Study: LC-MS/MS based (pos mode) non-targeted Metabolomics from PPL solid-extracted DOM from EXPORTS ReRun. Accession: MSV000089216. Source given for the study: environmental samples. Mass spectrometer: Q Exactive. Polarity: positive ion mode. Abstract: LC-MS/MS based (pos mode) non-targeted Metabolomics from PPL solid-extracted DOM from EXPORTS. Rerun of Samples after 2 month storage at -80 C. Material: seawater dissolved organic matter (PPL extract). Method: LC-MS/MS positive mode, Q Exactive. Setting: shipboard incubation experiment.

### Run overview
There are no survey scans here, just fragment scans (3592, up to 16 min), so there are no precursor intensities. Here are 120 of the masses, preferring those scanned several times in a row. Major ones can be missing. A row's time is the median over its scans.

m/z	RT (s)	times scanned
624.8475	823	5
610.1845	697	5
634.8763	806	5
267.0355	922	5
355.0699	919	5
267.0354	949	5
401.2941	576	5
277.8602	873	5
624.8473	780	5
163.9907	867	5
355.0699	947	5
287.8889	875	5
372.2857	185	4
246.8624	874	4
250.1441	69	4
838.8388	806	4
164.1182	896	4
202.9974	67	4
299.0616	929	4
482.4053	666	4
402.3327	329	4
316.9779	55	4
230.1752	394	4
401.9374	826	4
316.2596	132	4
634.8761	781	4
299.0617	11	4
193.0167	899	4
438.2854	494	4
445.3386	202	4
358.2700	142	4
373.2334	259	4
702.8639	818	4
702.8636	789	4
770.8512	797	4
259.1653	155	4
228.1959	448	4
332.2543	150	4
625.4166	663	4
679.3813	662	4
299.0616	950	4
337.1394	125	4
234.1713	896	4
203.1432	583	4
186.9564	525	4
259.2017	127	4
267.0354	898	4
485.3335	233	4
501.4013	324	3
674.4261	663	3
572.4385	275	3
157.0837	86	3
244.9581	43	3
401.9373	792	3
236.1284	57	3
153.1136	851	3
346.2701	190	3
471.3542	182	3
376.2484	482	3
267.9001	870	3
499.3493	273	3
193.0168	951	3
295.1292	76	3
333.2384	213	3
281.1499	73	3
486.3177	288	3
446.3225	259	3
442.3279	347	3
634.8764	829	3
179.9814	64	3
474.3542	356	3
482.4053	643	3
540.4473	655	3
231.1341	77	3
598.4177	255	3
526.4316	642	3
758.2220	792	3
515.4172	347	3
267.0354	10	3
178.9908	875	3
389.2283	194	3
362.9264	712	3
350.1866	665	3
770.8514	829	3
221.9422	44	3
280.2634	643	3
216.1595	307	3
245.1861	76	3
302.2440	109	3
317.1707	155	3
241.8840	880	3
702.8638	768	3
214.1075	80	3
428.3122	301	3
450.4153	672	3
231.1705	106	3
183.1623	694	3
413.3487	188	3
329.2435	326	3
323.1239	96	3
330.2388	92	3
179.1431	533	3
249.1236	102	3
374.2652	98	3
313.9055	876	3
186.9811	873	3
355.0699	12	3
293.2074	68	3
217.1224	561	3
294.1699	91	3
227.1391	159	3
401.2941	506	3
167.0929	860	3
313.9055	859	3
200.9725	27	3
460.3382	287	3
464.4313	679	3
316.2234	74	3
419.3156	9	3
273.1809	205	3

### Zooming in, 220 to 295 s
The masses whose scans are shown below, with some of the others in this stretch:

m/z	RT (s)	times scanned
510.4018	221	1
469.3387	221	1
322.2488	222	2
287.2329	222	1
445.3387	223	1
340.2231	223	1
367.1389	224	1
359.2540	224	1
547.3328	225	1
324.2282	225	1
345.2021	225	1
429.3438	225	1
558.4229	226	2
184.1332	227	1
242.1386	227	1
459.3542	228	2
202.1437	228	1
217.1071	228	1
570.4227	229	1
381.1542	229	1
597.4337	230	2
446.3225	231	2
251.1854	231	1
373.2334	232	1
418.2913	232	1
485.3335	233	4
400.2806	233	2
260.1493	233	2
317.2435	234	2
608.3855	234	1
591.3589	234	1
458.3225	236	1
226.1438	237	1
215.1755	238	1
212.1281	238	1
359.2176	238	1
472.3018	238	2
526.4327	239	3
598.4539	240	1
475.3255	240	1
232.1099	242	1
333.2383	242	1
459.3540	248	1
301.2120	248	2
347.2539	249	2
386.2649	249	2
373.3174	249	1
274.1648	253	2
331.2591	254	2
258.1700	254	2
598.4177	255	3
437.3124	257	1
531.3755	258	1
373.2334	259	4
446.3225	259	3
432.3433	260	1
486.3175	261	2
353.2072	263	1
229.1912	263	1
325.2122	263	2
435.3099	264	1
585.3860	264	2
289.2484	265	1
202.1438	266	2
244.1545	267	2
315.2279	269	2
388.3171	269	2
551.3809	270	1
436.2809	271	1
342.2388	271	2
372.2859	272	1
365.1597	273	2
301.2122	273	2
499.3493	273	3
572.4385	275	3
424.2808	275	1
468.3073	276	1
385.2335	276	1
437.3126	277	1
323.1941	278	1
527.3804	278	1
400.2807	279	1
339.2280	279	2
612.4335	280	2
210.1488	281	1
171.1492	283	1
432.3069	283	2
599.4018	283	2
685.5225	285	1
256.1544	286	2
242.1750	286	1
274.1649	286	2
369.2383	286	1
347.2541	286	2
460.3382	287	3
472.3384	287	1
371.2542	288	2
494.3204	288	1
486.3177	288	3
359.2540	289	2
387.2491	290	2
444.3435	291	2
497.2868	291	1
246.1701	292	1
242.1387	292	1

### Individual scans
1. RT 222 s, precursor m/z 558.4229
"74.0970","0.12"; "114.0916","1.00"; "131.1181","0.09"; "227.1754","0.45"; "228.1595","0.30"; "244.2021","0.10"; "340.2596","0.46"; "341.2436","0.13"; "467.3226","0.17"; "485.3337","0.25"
Small ions: 131.1181 C6H15N2O+, 114.0916 C6H12NO+, 74.0970 C4H12N+. Candidate ion formulas, none certain: C28H56N5O6+ 0.19. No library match.

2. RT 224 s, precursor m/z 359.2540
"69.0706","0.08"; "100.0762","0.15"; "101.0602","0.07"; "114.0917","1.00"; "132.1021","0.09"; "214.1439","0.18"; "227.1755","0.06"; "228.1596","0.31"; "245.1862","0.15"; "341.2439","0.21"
Likely formula C18H34N2O5 ([M+H]+, ion C18H35N2O5+). (p = 0.99). Likely class: Fatty Acyls.
Fragment ions: 341.2439 = C18H33N2O4+ | 245.1862 = C12H25N2O3+ | 228.1596 = C12H22NO3+ | 227.1755 = C12H23N2O2+ | 214.1439 = C11H20NO3+ | 132.1021 = C6H14NO2+ | 114.0917 = C6H12NO+ | 101.0602 = C5H9O2+ | 100.0762 = C5H10NO+ | 69.0706 = C5H9+
Possible structures for C18H34N2O5 [M+H]+ (probability): O=C(O)CCCCCNC(=O)CCCCCNC(=O)CCCCCO (in silico): 11% | not listed: 89%

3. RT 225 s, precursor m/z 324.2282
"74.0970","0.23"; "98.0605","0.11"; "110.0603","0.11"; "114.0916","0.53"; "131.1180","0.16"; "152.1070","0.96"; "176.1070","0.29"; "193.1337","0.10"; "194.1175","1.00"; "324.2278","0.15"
The ion is C17H30N3O3+. (p = 1.00).
Fragment ions: 324.2278 = precursor | 194.1175 = C11H16NO2+ | 193.1337 = C11H17N2O+ | 176.1070 = C11H14NO+ | 152.1070 = C9H14NO+ | 131.1180 = C6H15N2O+ | 114.0916 = C6H12NO+ | 110.0603 = C6H8NO+ | 98.0605 = C5H8NO+ | 74.0970 = C4H12N+

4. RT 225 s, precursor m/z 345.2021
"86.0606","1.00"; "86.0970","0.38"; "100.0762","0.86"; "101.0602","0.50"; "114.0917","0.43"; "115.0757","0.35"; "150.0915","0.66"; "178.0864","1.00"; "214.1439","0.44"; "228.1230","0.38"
Likely formula C16H28N2O6 ([M+H]+, ion C16H29N2O6+). (p = 0.91). Likely class: Carboxylic acids and derivatives.
Fragment ions: 228.1230 = C11H18NO4+ | 214.1439 = C11H20NO3+ | 178.0864 = C10H12NO2+ | 150.0915 = C9H12NO+ | 115.0757 = C6H11O2+ | 114.0917 = C6H12NO+ | 101.0602 = C5H9O2+ | 100.0762 = C5H10NO+ | 86.0970 = C5H12N+ | 86.0606 = C4H8NO+
Possible structures for C16H28N2O6 [M+H]+ (probability): O=C(O)CCCNC(=O)CCCCCCC(=O)NCCCC(=O)O: 24% | COC(=O)CCCNC(=O)CCCCC(=O)NCCCC(=O)OC (in silico): 5% | CC(C)C(NC(=O)CCCCC(=O)NC(C(=O)O)C(C)C)C(=O)O: 3% | not listed: 68%

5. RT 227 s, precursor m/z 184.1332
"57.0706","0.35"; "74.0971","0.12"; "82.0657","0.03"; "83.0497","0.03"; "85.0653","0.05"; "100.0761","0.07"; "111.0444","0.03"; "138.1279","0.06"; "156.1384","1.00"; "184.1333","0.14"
The ion is C10H18NO2+. (p = 1.00).
Fragment ions: 184.1333 = precursor | 156.1384 = C9H18NO+ | 138.1279 = C9H16N+ | 100.0761 = C5H10NO+ | 85.0653 = C5H9O+ | 74.0971 = C4H12N+ | 57.0706 = C4H9+

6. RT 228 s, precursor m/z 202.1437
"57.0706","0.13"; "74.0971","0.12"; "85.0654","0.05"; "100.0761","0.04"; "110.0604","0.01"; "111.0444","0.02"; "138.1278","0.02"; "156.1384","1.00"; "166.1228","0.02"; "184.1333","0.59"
Likely formula C10H19NO3 ([M+H]+, ion C10H20NO3+). (p = 0.92). Likely class: Carboxylic acids and derivatives.
Fragment ions: 184.1333 = C10H18NO2+ | 156.1384 = C9H18NO+ | 100.0761 = C5H10NO+ | 85.0654 = C5H9O+ | 74.0971 = C4H12N+ | 57.0706 = C4H9+

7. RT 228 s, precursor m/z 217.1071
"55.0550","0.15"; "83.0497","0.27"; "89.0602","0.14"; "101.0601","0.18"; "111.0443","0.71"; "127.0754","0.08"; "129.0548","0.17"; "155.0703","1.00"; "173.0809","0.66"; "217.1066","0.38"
The ion is C10H17O5+. (p = 0.99).
Fragment ions: 217.1066 = precursor | 173.0809 = C8H13O4+ | 155.0703 = C8H11O3+ | 129.0548 = C6H9O3+ | 127.0754 = C7H11O2+ | 111.0443 = C6H7O2+ | 101.0601 = C5H9O2+ | 89.0602 = C4H9O2+ | 83.0497 = C5H7O+ | 55.0550 = C4H7+

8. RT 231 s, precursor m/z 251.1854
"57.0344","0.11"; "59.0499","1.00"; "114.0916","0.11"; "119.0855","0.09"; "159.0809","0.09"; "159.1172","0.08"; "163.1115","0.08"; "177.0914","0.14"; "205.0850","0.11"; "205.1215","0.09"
[M+H]+ of C12H26O5; best candidate, uncertain: Tetrapropylene glycol, CC(O)COC(C)COC(C)COC(C)CO. (p = 0.51). Likely class: Organooxygen compounds.
Fragment ions: 163.1115 = C11H15O+ | 119.0855 = C9H11+ | 59.0499 = C3H7O+ | 57.0344 = C3H5O+
Possible structures for C12H26O5 [M+H]+ (probability): Tetrapropylene glycol, CC(O)COC(C)COC(C)COC(C)CO: 51% | CC(O)COC(C)COCC(C)OCC(C)O: 5% | not listed: 44%

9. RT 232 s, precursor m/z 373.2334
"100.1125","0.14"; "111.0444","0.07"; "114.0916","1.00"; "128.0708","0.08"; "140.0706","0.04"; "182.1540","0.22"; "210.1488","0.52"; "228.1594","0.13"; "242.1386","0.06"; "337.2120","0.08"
The ion is C18H33N2O6+. (p = 1.00). Likely class: Carboxylic acids and derivatives.
Fragment ions: 337.2120 = C18H29N2O4+ | 242.1386 = C12H20NO4+ | 228.1594 = C12H22NO3+ | 210.1488 = C12H20NO2+ | 182.1540 = C11H20NO+ | 140.0706 = C7H10NO2+ | 128.0708 = C6H10NO2+ | 114.0916 = C6H12NO+ | 111.0444 = C6H7O2+ | 100.1125 = C6H14N+

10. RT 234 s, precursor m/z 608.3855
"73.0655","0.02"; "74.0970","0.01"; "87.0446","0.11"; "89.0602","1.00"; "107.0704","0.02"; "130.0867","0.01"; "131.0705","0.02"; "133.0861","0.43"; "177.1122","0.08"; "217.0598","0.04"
C26H54O14, seen as [M+NH4]+; assigned to HO-PEG13-OH, OCCOCCOCCOCCOCCOCCOCCOCCOCCOCCOCCOCCOCCO. (p = 0.97). Likely class: Organooxygen compounds.
Fragment ions: 177.1122 = C8H17O4+ (*CCOCCOCCOCCO) | 133.0861 = C6H13O3+ (*CCOCCOCCO) | 89.0602 = C4H9O2+ (*CCOCCO) | 87.0446 = C4H7O2+
Possible structures for C26H54O14 [M+NH4]+ (probability): HO-PEG13-OH, OCCOCCOCCOCCOCCOCCOCCOCCOCCOCCOCCOCCOCCO: 97% | not listed: 3%

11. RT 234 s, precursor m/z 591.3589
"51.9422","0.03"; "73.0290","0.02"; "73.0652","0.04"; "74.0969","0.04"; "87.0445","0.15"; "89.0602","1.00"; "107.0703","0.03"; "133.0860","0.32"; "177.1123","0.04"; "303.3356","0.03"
Appears at about the same time as scan 10, and the two masses fit one molecule, C26H54O14, as [M+NH4]+ there and [M+H]+ here. C26H54O14, seen as [M+H]+; assigned to HO-PEG13-OH, OCCOCCOCCOCCOCCOCCOCCOCCOCCOCCOCCOCCOCCO. (p = 0.95). Likely class: Organooxygen compounds.
Fragment ions: 133.0860 = C6H13O3+ (*CCOCCOCCO) | 89.0602 = C4H9O2+ (*CCOCCO) | 87.0445 = C4H7O2+
Possible structures for C26H54O14 [M+H]+ (probability): HO-PEG13-OH, OCCOCCOCCOCCOCCOCCOCCOCCOCCOCCOCCOCCOCCO: 95% | not listed: 5%

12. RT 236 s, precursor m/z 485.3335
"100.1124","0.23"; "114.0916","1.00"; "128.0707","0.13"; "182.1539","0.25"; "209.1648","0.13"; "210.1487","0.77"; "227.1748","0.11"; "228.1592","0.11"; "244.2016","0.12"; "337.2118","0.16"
Likely formula C24H44N4O6 ([M+H]+, ion C24H45N4O6+). (p = 0.98). Likely class: Fatty Acyls.
Fragment ions: 228.1592 = C12H22NO3+ | 210.1487 = C12H20NO2+ | 209.1648 = C12H21N2O+ | 182.1539 = C11H20NO+ | 128.0707 = C6H10NO2+ | 114.0916 = C6H12NO+ | 100.1124 = C6H14N+

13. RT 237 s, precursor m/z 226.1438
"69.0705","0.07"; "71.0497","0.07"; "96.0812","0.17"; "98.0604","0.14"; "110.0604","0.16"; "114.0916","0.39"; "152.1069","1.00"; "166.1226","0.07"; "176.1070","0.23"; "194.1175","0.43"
Likely formula C12H19NO3 ([M+H]+, ion C12H20NO3+). (p = 0.87).
Fragment ions: 194.1175 = C11H16NO2+ | 176.1070 = C11H14NO+ | 166.1226 = C10H16NO+ | 152.1069 = C9H14NO+ | 114.0916 = C6H12NO+ | 110.0604 = C6H8NO+ | 98.0604 = C5H8NO+ | 96.0812 = C6H10N+ | 71.0497 = C4H7O+ | 69.0705 = C5H9+

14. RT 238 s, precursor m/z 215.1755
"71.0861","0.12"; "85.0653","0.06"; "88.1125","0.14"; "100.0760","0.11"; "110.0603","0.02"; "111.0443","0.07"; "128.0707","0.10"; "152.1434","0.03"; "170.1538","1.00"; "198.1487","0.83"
Likely formula C11H22N2O2 ([M+H]+, ion C11H23N2O2+). (p = 0.98). Likely class: Fatty Acyls.
Fragment ions: 198.1487 = C11H20NO2+ | 170.1538 = C10H20NO+ | 128.0707 = C6H10NO2+ | 111.0443 = C6H7O2+ | 100.0760 = C5H10NO+ | 88.1125 = C5H14N+ | 85.0653 = C5H9O+ | 71.0861 = C5H11+
Possible structures for C11H22N2O2 [M+H]+ (probability): N'-pentylhexanediamide, CCCCCNC(=O)CCCCC(N)=O: 38% | CCC(C)CNC(=O)CCCCC(N)=O (in silico): 7% | N'-(3-methylbutyl)hexanediamide, CC(C)CCNC(=O)CCCCC(N)=O: 4% | not listed: 51%

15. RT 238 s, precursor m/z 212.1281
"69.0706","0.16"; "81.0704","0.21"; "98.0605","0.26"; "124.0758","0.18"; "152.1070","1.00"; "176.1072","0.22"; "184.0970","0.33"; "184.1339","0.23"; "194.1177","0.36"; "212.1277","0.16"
The ion is C11H18NO3+. (p = 1.00).
Fragment ions: 212.1277 = precursor | 194.1177 = C11H16NO2+ | 184.1339 = C10H18NO2+ | 184.0970 = C9H14NO3+ | 176.1072 = C11H14NO+ | 152.1070 = C9H14NO+ | 124.0758 = C7H10NO+ | 98.0605 = C5H8NO+ | 81.0704 = C6H9+ | 69.0706 = C5H9+

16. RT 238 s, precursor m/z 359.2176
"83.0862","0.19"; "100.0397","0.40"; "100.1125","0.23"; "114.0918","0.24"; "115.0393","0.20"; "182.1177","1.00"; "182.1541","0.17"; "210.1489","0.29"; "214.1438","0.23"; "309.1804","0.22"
Likely formula C17H30N2O6 ([M+H]+, ion C17H31N2O6+). (p = 0.97).
Fragment ions: 214.1438 = C11H20NO3+ | 210.1489 = C12H20NO2+ | 182.1541 = C11H20NO+ | 182.1177 = C10H16NO2+ | 115.0393 = C5H7O3+ | 114.0918 = C6H12NO+ | 100.1125 = C6H14N+ | 100.0397 = C4H6NO2+ | 83.0862 = C6H11+

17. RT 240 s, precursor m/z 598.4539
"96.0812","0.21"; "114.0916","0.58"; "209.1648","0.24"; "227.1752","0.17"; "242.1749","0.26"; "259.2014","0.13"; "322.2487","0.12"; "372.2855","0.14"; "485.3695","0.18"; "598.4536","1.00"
Likely formula C31H59N5O6 ([M+H]+, ion C31H60N5O6+). (p = 0.99).
Fragment ions: 598.4536 = precursor | 485.3695 = C25H49N4O5+ | 372.2855 = C19H38N3O4+ | 322.2487 = C18H32N3O2+ | 259.2014 = C13H27N2O3+ | 242.1749 = C13H24NO3+ | 227.1752 = C12H23N2O2+ | 209.1648 = C12H21N2O+ | 114.0916 = C6H12NO+ | 96.0812 = C6H10N+
Possible structures for C31H59N5O6 [M+H]+ (probability): COC(=O)CCCCCNC(=O)CCCCCNC(=O)CCCCCNC(=O)CCCCCNC(=O)CCCCCN (in silico): 18% | not listed: 82%

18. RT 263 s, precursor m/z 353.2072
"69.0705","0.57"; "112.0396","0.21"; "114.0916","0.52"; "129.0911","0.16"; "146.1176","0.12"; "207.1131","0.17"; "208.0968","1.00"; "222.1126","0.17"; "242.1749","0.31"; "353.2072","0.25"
Likely formula C18H28N2O5 ([M+H]+, ion C18H29N2O5+). (p = 0.94).
Fragment ions: 353.2072 = precursor | 242.1749 = C13H24NO3+ | 222.1126 = C12H16NO3+ | 208.0968 = C11H14NO3+ | 207.1131 = C11H15N2O2+ | 146.1176 = C7H16NO2+ | 129.0911 = C7H13O2+ | 114.0916 = C6H12NO+ | 112.0396 = C5H6NO2+ | 69.0705 = C5H9+

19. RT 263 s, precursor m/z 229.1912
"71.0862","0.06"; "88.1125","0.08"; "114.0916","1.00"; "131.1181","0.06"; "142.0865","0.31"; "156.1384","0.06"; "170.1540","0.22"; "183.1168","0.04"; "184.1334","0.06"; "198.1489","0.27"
Likely formula C12H24N2O2 ([M+H]+, ion C12H25N2O2+). (p = 0.99).
Fragment ions: 198.1489 = C11H20NO2+ | 184.1334 = C10H18NO2+ | 170.1540 = C10H20NO+ | 156.1384 = C9H18NO+ | 142.0865 = C7H12NO2+ | 131.1181 = C6H15N2O+ | 114.0916 = C6H12NO+ | 88.1125 = C5H14N+ | 71.0862 = C5H11+

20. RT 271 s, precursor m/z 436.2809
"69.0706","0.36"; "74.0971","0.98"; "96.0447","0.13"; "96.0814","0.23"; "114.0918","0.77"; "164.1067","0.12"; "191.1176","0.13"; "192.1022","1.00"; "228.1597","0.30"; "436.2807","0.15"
Likely formula C23H37N3O5 ([M+H]+, ion C23H38N3O5+). (p = 0.85).
Fragment ions: 436.2807 = precursor | 228.1597 = C12H22NO3+ | 192.1022 = C11H14NO2+ | 191.1176 = C11H15N2O+ | 164.1067 = C10H14NO+ | 114.0918 = C6H12NO+ | 96.0814 = C6H10N+ | 96.0447 = C5H6NO+ | 74.0971 = C4H12N+ | 69.0706 = C5H9+

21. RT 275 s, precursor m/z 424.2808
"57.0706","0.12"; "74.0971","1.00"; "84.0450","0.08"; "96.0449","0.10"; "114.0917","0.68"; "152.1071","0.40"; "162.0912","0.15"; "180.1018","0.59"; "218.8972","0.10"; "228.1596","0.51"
The ion is C22H38N3O5+. (p = 0.96).
Fragment ions: 228.1596 = C12H22NO3+ | 180.1018 = C10H14NO2+ | 162.0912 = C10H12NO+ | 152.1071 = C9H14NO+ | 114.0917 = C6H12NO+ | 96.0449 = C5H6NO+ | 84.0450 = C4H6NO+ | 74.0971 = C4H12N+ | 57.0706 = C4H9+

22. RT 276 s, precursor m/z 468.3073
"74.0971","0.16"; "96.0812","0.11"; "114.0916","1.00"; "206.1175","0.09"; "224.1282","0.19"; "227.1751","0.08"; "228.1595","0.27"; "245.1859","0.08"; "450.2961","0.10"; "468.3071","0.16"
The ion is C24H42N3O6+. (p = 0.97).
Fragment ions: 468.3071 = precursor | 450.2961 = C24H40N3O5+ | 245.1859 = C12H25N2O3+ | 228.1595 = C12H22NO3+ | 227.1751 = C12H23N2O2+ | 224.1282 = C12H18NO3+ | 206.1175 = C12H16NO2+ | 114.0916 = C6H12NO+ | 96.0812 = C6H10N+ | 74.0971 = C4H12N+

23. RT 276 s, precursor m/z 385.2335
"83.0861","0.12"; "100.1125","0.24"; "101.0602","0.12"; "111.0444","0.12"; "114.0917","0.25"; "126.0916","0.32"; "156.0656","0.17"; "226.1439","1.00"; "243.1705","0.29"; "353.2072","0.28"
Likely formula C19H32N2O6 ([M+H]+, ion C19H33N2O6+). (p = 0.85).
Fragment ions: 353.2072 = C18H29N2O5+ | 243.1705 = C12H23N2O3+ | 226.1439 = C12H20NO3+ | 156.0656 = C7H10NO3+ | 126.0916 = C7H12NO+ | 114.0917 = C6H12NO+ | 111.0444 = C6H7O2+ | 101.0602 = C5H9O2+ | 100.1125 = C6H14N+ | 83.0861 = C6H11+

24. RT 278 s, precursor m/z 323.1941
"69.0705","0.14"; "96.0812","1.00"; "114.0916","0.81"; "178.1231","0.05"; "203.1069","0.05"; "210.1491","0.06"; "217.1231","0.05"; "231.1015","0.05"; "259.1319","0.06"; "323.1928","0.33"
Likely formula C15H28N2O4 ([M+Na]+, ion C15H28N2NaO4+). (p = 0.90). Likely class: Carboxylic acids and derivatives. This ion alone may not settle the call.
Fragment ions: 323.1928 = precursor | 217.1231 = C14H17O2+ | 210.1491 = C12H20NO2+ | 203.1069 = C13H15O2+ | 178.1231 = C11H16NO+ | 114.0916 = C6H12NO+ | 96.0812 = C6H10N+ | 69.0705 = C5H9+

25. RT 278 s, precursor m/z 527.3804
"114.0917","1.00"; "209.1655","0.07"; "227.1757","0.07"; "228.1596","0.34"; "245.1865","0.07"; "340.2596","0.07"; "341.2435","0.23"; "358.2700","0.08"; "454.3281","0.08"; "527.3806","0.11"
Likely formula C27H50N4O6 ([M+H]+, ion C27H51N4O6+). (p = 0.98). Likely class: Fatty Acyls.
Fragment ions: 527.3806 = precursor | 454.3281 = C24H44N3O5+ | 358.2700 = C18H36N3O4+ | 341.2435 = C18H33N2O4+ | 340.2596 = C18H34N3O3+ | 245.1865 = C12H25N2O3+ | 228.1596 = C12H22NO3+ | 227.1757 = C12H23N2O2+ | 209.1655 = C12H21N2O+ | 114.0917 = C6H12NO+
Possible structures for C27H50N4O6 [M+H]+ (probability): CCC(=O)NCCCCCC(=O)NCCCCCC(=O)NCCCCCC(=O)NCCCCCC(=O)O (in silico): 22% | not listed: 78%

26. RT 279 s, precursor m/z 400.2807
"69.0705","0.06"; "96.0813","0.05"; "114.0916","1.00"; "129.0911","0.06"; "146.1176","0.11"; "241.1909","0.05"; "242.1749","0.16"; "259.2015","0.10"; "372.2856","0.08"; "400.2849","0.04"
Likely formula C20H37N3O5 ([M+H]+, ion C20H38N3O5+). (p = 0.98).
Fragment ions: 400.2849 = precursor | 372.2856 = C19H38N3O4+ | 259.2015 = C13H27N2O3+ | 242.1749 = C13H24NO3+ | 241.1909 = C13H25N2O2+ | 146.1176 = C7H16NO2+ | 129.0911 = C7H13O2+ | 114.0916 = C6H12NO+ | 96.0813 = C6H10N+ | 69.0705 = C5H9+
Possible structures for C20H37N3O5 [M+H]+ (probability): COC(=O)CCCCCNC(=O)CCCCCNC(=O)CCCCCNC=O (in silico): 17% | not listed: 83%

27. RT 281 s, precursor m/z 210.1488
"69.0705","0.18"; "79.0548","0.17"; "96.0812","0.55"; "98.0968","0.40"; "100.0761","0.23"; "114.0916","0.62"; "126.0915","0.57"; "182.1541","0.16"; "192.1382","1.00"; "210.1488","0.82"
The ion is C12H20NO2+. May be an in-source fragment. (p = 1.00).
Fragment ions: 210.1488 = precursor | 192.1382 = C12H18NO+ | 182.1541 = C11H20NO+ | 126.0915 = C7H12NO+ | 114.0916 = C6H12NO+ | 100.0761 = C5H10NO+ | 98.0968 = C6H12N+ | 96.0812 = C6H10N+ | 79.0548 = C6H7+ | 69.0705 = C5H9+

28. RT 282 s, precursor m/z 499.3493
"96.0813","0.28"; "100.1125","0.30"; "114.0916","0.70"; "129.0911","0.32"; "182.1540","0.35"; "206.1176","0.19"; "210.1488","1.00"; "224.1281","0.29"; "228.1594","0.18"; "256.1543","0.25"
Likely formula C25H46N4O6 ([M+H]+, ion C25H47N4O6+). (p = 1.00). Likely class: Fatty Acyls.
Fragment ions: 256.1543 = C13H22NO4+ | 228.1594 = C12H22NO3+ | 224.1281 = C12H18NO3+ | 210.1488 = C12H20NO2+ | 206.1176 = C12H16NO2+ | 182.1540 = C11H20NO+ | 129.0911 = C7H13O2+ | 114.0916 = C6H12NO+ | 100.1125 = C6H14N+ | 96.0813 = C6H10N+

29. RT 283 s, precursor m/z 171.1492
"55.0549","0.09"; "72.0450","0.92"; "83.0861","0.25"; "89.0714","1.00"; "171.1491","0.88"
Likely formula C9H18N2O ([M+H]+, ion C9H19N2O+). (p = 0.91).
Fragment ions: 171.1491 = precursor | 89.0714 = C3H9N2O+ | 83.0861 = C6H11+ | 72.0450 = C3H6NO+ | 55.0549 = C4H7+
Possible structures for C9H18N2O [M+H]+ (probability): 3-Cyclohexyl-1,1-dimethylurea, CN(C)C(=O)NC1CCCCC1: 14% | not listed: 86%

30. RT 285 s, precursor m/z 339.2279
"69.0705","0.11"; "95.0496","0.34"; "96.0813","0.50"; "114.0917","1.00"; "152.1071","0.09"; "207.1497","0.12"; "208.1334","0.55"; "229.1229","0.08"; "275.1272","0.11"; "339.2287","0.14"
The ion is C18H31N2O4+. (p = 0.99).
Fragment ions: 339.2287 = precursor | 229.1229 = C15H17O2+ | 208.1334 = C12H18NO2+ | 207.1497 = C12H19N2O+ | 152.1071 = C9H14NO+ | 114.0917 = C6H12NO+ | 96.0813 = C6H10N+ | 95.0496 = C6H7O+ | 69.0705 = C5H9+

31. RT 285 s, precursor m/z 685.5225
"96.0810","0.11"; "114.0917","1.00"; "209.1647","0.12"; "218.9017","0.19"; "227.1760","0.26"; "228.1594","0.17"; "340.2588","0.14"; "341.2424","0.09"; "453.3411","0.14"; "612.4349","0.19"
Small ions: 114.0917 C6H12NO+, 96.0810 C6H10N+. Formula: undetermined. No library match.

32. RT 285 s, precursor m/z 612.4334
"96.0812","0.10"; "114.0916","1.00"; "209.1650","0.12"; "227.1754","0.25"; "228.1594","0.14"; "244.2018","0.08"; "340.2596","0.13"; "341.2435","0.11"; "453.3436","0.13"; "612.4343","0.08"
Likely formula C31H57N5O7 ([M+H]+, ion C31H58N5O7+). (p = 0.98).
Fragment ions: 612.4343 = precursor | 453.3436 = C24H45N4O4+ | 341.2435 = C18H33N2O4+ | 340.2596 = C18H34N3O3+ | 244.2018 = C12H26N3O2+ | 228.1594 = C12H22NO3+ | 227.1754 = C12H23N2O2+ | 209.1650 = C12H21N2O+ | 114.0916 = C6H12NO+ | 96.0812 = C6H10N+
Possible structures for C31H57N5O7 [M+H]+ (probability): COC(=O)CCCCC(=O)NCCCCCC(=O)NCCCCCC(=O)NCCCCCC(=O)NCCCCCC(N)=O (in silico): 10% | not listed: 90%

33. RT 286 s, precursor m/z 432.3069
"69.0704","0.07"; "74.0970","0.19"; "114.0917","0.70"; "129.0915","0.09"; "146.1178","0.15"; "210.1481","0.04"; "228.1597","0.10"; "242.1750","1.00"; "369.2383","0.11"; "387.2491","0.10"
Ion formula probably C21H42N3O6+. (p = 0.58).
Fragment ions: 387.2491 = C19H35N2O6+ | 369.2383 = C19H33N2O5+ | 242.1750 = C13H24NO3+ | 228.1597 = C12H22NO3+ | 146.1178 = C7H16NO2+ | 129.0915 = C7H13O2+ | 114.0917 = C6H12NO+ | 74.0970 = C4H12N+ | 69.0704 = C5H9+

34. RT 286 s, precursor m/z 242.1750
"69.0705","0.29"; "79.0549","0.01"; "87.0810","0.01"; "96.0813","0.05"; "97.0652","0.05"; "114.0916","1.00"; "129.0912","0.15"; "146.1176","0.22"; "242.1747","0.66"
The ion is C13H24NO3+. May be an in-source fragment. (p = 0.99).
Fragment ions: 242.1747 = precursor | 146.1176 = C7H16NO2+ | 129.0912 = C7H13O2+ | 114.0916 = C6H12NO+ | 97.0652 = C6H9O+ | 96.0813 = C6H10N+ | 69.0705 = C5H9+

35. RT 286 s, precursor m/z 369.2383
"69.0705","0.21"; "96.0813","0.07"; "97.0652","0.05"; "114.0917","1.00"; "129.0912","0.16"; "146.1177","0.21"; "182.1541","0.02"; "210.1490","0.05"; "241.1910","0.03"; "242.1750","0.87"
Ion formula probably C19H33N2O5+. (p = 0.80).
Fragment ions: 242.1750 = C13H24NO3+ | 210.1490 = C12H20NO2+ | 146.1177 = C7H16NO2+ | 129.0912 = C7H13O2+ | 114.0917 = C6H12NO+ | 97.0652 = C6H9O+ | 96.0813 = C6H10N+ | 69.0705 = C5H9+

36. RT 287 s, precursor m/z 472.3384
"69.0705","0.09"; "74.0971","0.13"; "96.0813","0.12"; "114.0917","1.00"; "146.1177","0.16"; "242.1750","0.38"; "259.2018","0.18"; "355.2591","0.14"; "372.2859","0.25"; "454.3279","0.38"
Likely formula C24H45N3O6 ([M+H]+, ion C24H46N3O6+). (p = 0.98).
Fragment ions: 454.3279 = C24H44N3O5+ | 372.2859 = C19H38N3O4+ | 355.2591 = C19H35N2O4+ | 259.2018 = C13H27N2O3+ | 242.1750 = C13H24NO3+ | 146.1177 = C7H16NO2+ | 114.0917 = C6H12NO+ | 96.0813 = C6H10N+ | 74.0971 = C4H12N+ | 69.0705 = C5H9+

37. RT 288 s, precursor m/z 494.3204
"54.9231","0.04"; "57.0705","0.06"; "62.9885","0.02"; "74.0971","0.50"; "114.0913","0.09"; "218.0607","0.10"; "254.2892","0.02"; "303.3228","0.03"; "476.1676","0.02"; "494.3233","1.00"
Appears at about the same time as scan 36, and together they fit one molecule, C24H45N3O6, as [M+H]+ there and [M+Na]+ here. That would make the ion C24H45N3NaO6+.
Fragment ions: 494.3233 = precursor | 114.0913 = C6H12NO+ | 74.0971 = C4H12N+ | 57.0705 = C4H9+

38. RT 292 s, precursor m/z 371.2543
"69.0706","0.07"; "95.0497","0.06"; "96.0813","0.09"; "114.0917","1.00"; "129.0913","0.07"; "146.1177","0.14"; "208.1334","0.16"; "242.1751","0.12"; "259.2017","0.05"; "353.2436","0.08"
Likely formula C19H34N2O5 ([M+H]+, ion C19H35N2O5+). (p = 0.90). Likely class: Fatty Acyls.
Fragment ions: 353.2436 = C19H33N2O4+ | 259.2017 = C13H27N2O3+ | 242.1751 = C13H24NO3+ | 208.1334 = C12H18NO2+ | 146.1177 = C7H16NO2+ | 129.0913 = C7H13O2+ | 114.0917 = C6H12NO+ | 96.0813 = C6H10N+ | 95.0497 = C6H7O+ | 69.0706 = C5H9+

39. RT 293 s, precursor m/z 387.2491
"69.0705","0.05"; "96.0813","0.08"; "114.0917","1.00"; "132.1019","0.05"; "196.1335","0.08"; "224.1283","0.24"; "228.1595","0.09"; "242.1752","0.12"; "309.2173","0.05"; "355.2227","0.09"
Likely formula C19H34N2O6 ([M+H]+, ion C19H35N2O6+). (p = 0.99).
Fragment ions: 355.2227 = C18H31N2O5+ | 309.2173 = C17H29N2O3+ | 242.1752 = C13H24NO3+ | 228.1595 = C12H22NO3+ | 224.1283 = C12H18NO3+ | 196.1335 = C11H18NO2+ | 132.1019 = C6H14NO2+ | 114.0917 = C6H12NO+ | 96.0813 = C6H10N+ | 69.0705 = C5H9+

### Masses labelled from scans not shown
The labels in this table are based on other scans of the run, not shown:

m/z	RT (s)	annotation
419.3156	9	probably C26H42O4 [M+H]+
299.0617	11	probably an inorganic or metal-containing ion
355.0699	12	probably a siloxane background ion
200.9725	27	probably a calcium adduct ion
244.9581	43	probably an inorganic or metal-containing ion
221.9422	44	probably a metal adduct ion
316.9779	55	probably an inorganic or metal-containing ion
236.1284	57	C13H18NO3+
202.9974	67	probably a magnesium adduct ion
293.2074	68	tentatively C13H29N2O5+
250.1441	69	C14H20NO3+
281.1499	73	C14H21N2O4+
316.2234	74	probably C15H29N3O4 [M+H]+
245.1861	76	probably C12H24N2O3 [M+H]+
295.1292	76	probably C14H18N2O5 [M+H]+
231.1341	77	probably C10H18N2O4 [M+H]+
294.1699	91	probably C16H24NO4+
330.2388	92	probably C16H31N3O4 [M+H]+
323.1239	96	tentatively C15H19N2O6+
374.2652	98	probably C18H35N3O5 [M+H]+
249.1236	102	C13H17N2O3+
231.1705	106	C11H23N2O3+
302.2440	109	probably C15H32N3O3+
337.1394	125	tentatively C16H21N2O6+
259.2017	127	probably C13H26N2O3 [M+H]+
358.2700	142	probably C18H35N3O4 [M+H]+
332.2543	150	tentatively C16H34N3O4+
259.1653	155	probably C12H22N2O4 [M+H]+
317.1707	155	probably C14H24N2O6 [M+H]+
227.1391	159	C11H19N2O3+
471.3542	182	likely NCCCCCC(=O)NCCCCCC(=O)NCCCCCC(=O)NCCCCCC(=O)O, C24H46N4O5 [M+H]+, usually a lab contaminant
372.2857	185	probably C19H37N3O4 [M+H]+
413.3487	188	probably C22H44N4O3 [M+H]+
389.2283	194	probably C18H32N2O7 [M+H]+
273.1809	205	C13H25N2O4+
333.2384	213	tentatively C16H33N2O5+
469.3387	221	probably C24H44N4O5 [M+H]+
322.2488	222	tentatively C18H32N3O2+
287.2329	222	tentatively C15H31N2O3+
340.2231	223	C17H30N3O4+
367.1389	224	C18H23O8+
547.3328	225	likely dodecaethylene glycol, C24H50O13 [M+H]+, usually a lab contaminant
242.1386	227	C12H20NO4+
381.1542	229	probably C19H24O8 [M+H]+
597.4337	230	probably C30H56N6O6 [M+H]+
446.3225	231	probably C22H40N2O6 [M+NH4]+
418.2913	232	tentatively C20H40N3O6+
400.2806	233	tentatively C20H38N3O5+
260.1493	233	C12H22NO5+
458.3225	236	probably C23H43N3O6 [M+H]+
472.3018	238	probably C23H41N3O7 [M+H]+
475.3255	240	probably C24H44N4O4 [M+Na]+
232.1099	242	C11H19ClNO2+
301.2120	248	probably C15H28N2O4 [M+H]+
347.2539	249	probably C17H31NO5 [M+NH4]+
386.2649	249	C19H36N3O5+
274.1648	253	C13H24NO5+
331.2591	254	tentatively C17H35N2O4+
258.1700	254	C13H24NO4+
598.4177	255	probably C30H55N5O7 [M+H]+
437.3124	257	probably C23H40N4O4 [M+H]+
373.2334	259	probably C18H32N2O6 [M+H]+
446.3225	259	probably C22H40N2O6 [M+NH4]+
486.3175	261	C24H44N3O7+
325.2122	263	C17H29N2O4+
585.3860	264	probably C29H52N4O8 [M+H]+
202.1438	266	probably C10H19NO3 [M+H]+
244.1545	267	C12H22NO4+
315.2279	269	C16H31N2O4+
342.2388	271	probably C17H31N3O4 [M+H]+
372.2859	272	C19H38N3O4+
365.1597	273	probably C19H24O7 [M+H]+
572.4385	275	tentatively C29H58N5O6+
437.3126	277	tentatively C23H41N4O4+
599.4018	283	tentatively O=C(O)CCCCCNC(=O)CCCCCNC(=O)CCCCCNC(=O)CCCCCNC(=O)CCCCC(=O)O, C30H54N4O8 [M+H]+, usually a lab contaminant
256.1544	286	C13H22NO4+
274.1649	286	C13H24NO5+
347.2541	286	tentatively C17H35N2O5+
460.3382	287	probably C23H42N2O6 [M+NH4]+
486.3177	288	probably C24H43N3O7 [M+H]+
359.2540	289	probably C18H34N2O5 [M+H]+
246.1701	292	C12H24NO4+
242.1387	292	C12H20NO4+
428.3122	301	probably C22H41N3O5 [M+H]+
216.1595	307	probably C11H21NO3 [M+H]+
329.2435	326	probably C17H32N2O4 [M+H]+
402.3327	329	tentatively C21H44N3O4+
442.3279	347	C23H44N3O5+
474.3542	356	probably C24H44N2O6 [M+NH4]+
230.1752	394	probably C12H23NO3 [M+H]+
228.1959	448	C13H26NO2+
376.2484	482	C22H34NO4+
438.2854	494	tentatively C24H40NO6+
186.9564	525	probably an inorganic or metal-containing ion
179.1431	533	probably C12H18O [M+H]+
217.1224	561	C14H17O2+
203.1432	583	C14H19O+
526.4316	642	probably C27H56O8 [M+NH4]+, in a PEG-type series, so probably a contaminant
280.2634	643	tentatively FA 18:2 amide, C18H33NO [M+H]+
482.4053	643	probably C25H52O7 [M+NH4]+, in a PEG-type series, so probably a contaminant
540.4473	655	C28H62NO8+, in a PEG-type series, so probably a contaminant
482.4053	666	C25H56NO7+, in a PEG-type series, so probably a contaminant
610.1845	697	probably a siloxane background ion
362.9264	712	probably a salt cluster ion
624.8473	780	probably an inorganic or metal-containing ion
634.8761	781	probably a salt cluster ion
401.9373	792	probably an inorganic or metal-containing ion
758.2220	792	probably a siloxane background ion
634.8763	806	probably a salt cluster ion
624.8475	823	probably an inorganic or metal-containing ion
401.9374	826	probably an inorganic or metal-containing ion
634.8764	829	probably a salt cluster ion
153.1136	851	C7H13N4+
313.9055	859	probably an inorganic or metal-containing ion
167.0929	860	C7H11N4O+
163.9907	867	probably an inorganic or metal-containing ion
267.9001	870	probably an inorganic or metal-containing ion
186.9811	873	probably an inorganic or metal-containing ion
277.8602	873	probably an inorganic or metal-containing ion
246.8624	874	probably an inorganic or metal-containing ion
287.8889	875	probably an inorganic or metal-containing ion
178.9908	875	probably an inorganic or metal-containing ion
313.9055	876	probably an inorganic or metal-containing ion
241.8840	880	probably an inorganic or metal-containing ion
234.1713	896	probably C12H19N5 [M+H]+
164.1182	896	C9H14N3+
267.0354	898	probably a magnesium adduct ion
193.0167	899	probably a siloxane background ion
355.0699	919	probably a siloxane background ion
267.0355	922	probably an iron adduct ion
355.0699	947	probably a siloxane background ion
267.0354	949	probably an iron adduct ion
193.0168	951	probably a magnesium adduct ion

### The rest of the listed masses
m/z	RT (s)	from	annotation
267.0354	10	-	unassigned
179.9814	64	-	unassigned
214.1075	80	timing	probably [M+H-NH3]+ of the molecule that gives 231.1341 (C10H18N2O4)
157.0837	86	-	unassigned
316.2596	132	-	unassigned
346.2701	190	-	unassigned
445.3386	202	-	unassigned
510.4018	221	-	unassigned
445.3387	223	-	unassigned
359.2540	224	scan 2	probably C18H34N2O5 [M+H]+
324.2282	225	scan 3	C17H30N3O3+
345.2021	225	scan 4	probably C16H28N2O6 [M+H]+
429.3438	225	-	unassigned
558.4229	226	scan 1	unassigned
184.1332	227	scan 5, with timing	probably [M+H-H2O]+ of the molecule that gives 202.1437 (C10H19NO3)
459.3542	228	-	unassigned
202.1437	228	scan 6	probably C10H19NO3 [M+H]+
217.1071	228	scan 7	C10H17O5+
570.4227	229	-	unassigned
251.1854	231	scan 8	tentatively Tetrapropylene glycol, C12H26O5 [M+H]+, usually a lab contaminant
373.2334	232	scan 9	C18H33N2O6+
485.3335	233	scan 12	probably C24H44N4O6 [M+H]+
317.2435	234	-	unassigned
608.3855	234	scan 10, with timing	probably [M+NH4]+ of the molecule that gives 591.3589 (HO-PEG13-OH), usually a lab contaminant
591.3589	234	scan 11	HO-PEG13-OH, C26H54O14 [M+H]+, usually a lab contaminant
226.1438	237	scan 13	probably C12H19NO3 [M+H]+
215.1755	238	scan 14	probably C11H22N2O2 [M+H]+
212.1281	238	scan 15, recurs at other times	C11H18NO3+ (perhaps background, or a peak's tail)
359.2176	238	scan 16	probably C17H30N2O6 [M+H]+
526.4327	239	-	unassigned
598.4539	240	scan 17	probably C31H59N5O6 [M+H]+
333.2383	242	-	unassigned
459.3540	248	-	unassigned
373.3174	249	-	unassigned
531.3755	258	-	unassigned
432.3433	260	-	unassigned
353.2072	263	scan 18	probably C18H28N2O5 [M+H]+
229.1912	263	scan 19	probably C12H24N2O2 [M+H]+
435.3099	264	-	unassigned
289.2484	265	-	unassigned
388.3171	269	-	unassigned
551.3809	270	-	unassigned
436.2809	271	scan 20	probably C23H37N3O5 [M+H]+
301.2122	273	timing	probably [M+H]+ of the molecule that gives 323.1941 (C15H28N2O4)
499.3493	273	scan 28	probably C25H46N4O6 [M+H]+
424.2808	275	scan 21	C22H38N3O5+
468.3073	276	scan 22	C24H42N3O6+
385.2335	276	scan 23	probably C19H32N2O6 [M+H]+
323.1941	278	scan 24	probably C15H28N2O4 [M+Na]+
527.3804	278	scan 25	probably C27H50N4O6 [M+H]+
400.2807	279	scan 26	probably C20H37N3O5 [M+H]+
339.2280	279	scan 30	C18H31N2O4+
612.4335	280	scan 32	probably C31H57N5O7 [M+H]+
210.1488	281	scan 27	C12H20NO2+
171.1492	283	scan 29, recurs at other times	probably C9H18N2O [M+H]+ (perhaps background, or a peak's tail)
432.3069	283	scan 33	tentatively C21H42N3O6+
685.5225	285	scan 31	unassigned
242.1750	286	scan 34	C13H24NO3+
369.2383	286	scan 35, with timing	probably [M+H-H2O]+ of the molecule that gives 387.2491 (C19H34N2O6)
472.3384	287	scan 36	probably C24H45N3O6 [M+H]+
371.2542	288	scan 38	probably C19H34N2O5 [M+H]+
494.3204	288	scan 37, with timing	probably [M+Na]+ of the molecule that gives 472.3384 (C24H45N3O6)
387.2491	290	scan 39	probably C19H34N2O6 [M+H]+
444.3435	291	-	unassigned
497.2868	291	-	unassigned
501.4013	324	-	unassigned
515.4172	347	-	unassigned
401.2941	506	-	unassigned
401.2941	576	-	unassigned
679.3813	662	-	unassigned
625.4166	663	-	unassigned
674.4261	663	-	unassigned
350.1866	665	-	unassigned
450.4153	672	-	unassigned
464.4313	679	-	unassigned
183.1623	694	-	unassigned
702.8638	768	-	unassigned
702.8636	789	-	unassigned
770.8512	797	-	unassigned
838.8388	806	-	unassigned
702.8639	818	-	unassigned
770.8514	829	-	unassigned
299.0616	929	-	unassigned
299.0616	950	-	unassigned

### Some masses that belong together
- At 77 s, 2 masses probably come from one molecule, C10H18N2O4: 231.1341 [M+H]+ and 214.1075 [M+H-NH3]+.
- At 228 s, 2 masses probably come from one molecule, C10H19NO3: 202.1437 [M+H]+ and 184.1332 [M+H-H2O]+.
- At 234 s, 2 masses probably come from one molecule, HO-PEG13-OH (C26H54O14), usually a lab contaminant: 591.3589 [M+H]+ and 608.3855 [M+NH4]+.
- At 278 s, 2 masses probably come from one molecule, C15H28N2O4: 323.1941 [M+Na]+ and 301.2122 [M+H]+.
- At 287 s, 2 masses probably come from one molecule, C24H45N3O6: 472.3384 [M+H]+ and 494.3204 [M+Na]+.
- At 290 s, 2 masses probably come from one molecule, C19H34N2O6: 387.2491 [M+H]+ and 369.2383 [M+H-H2O]+.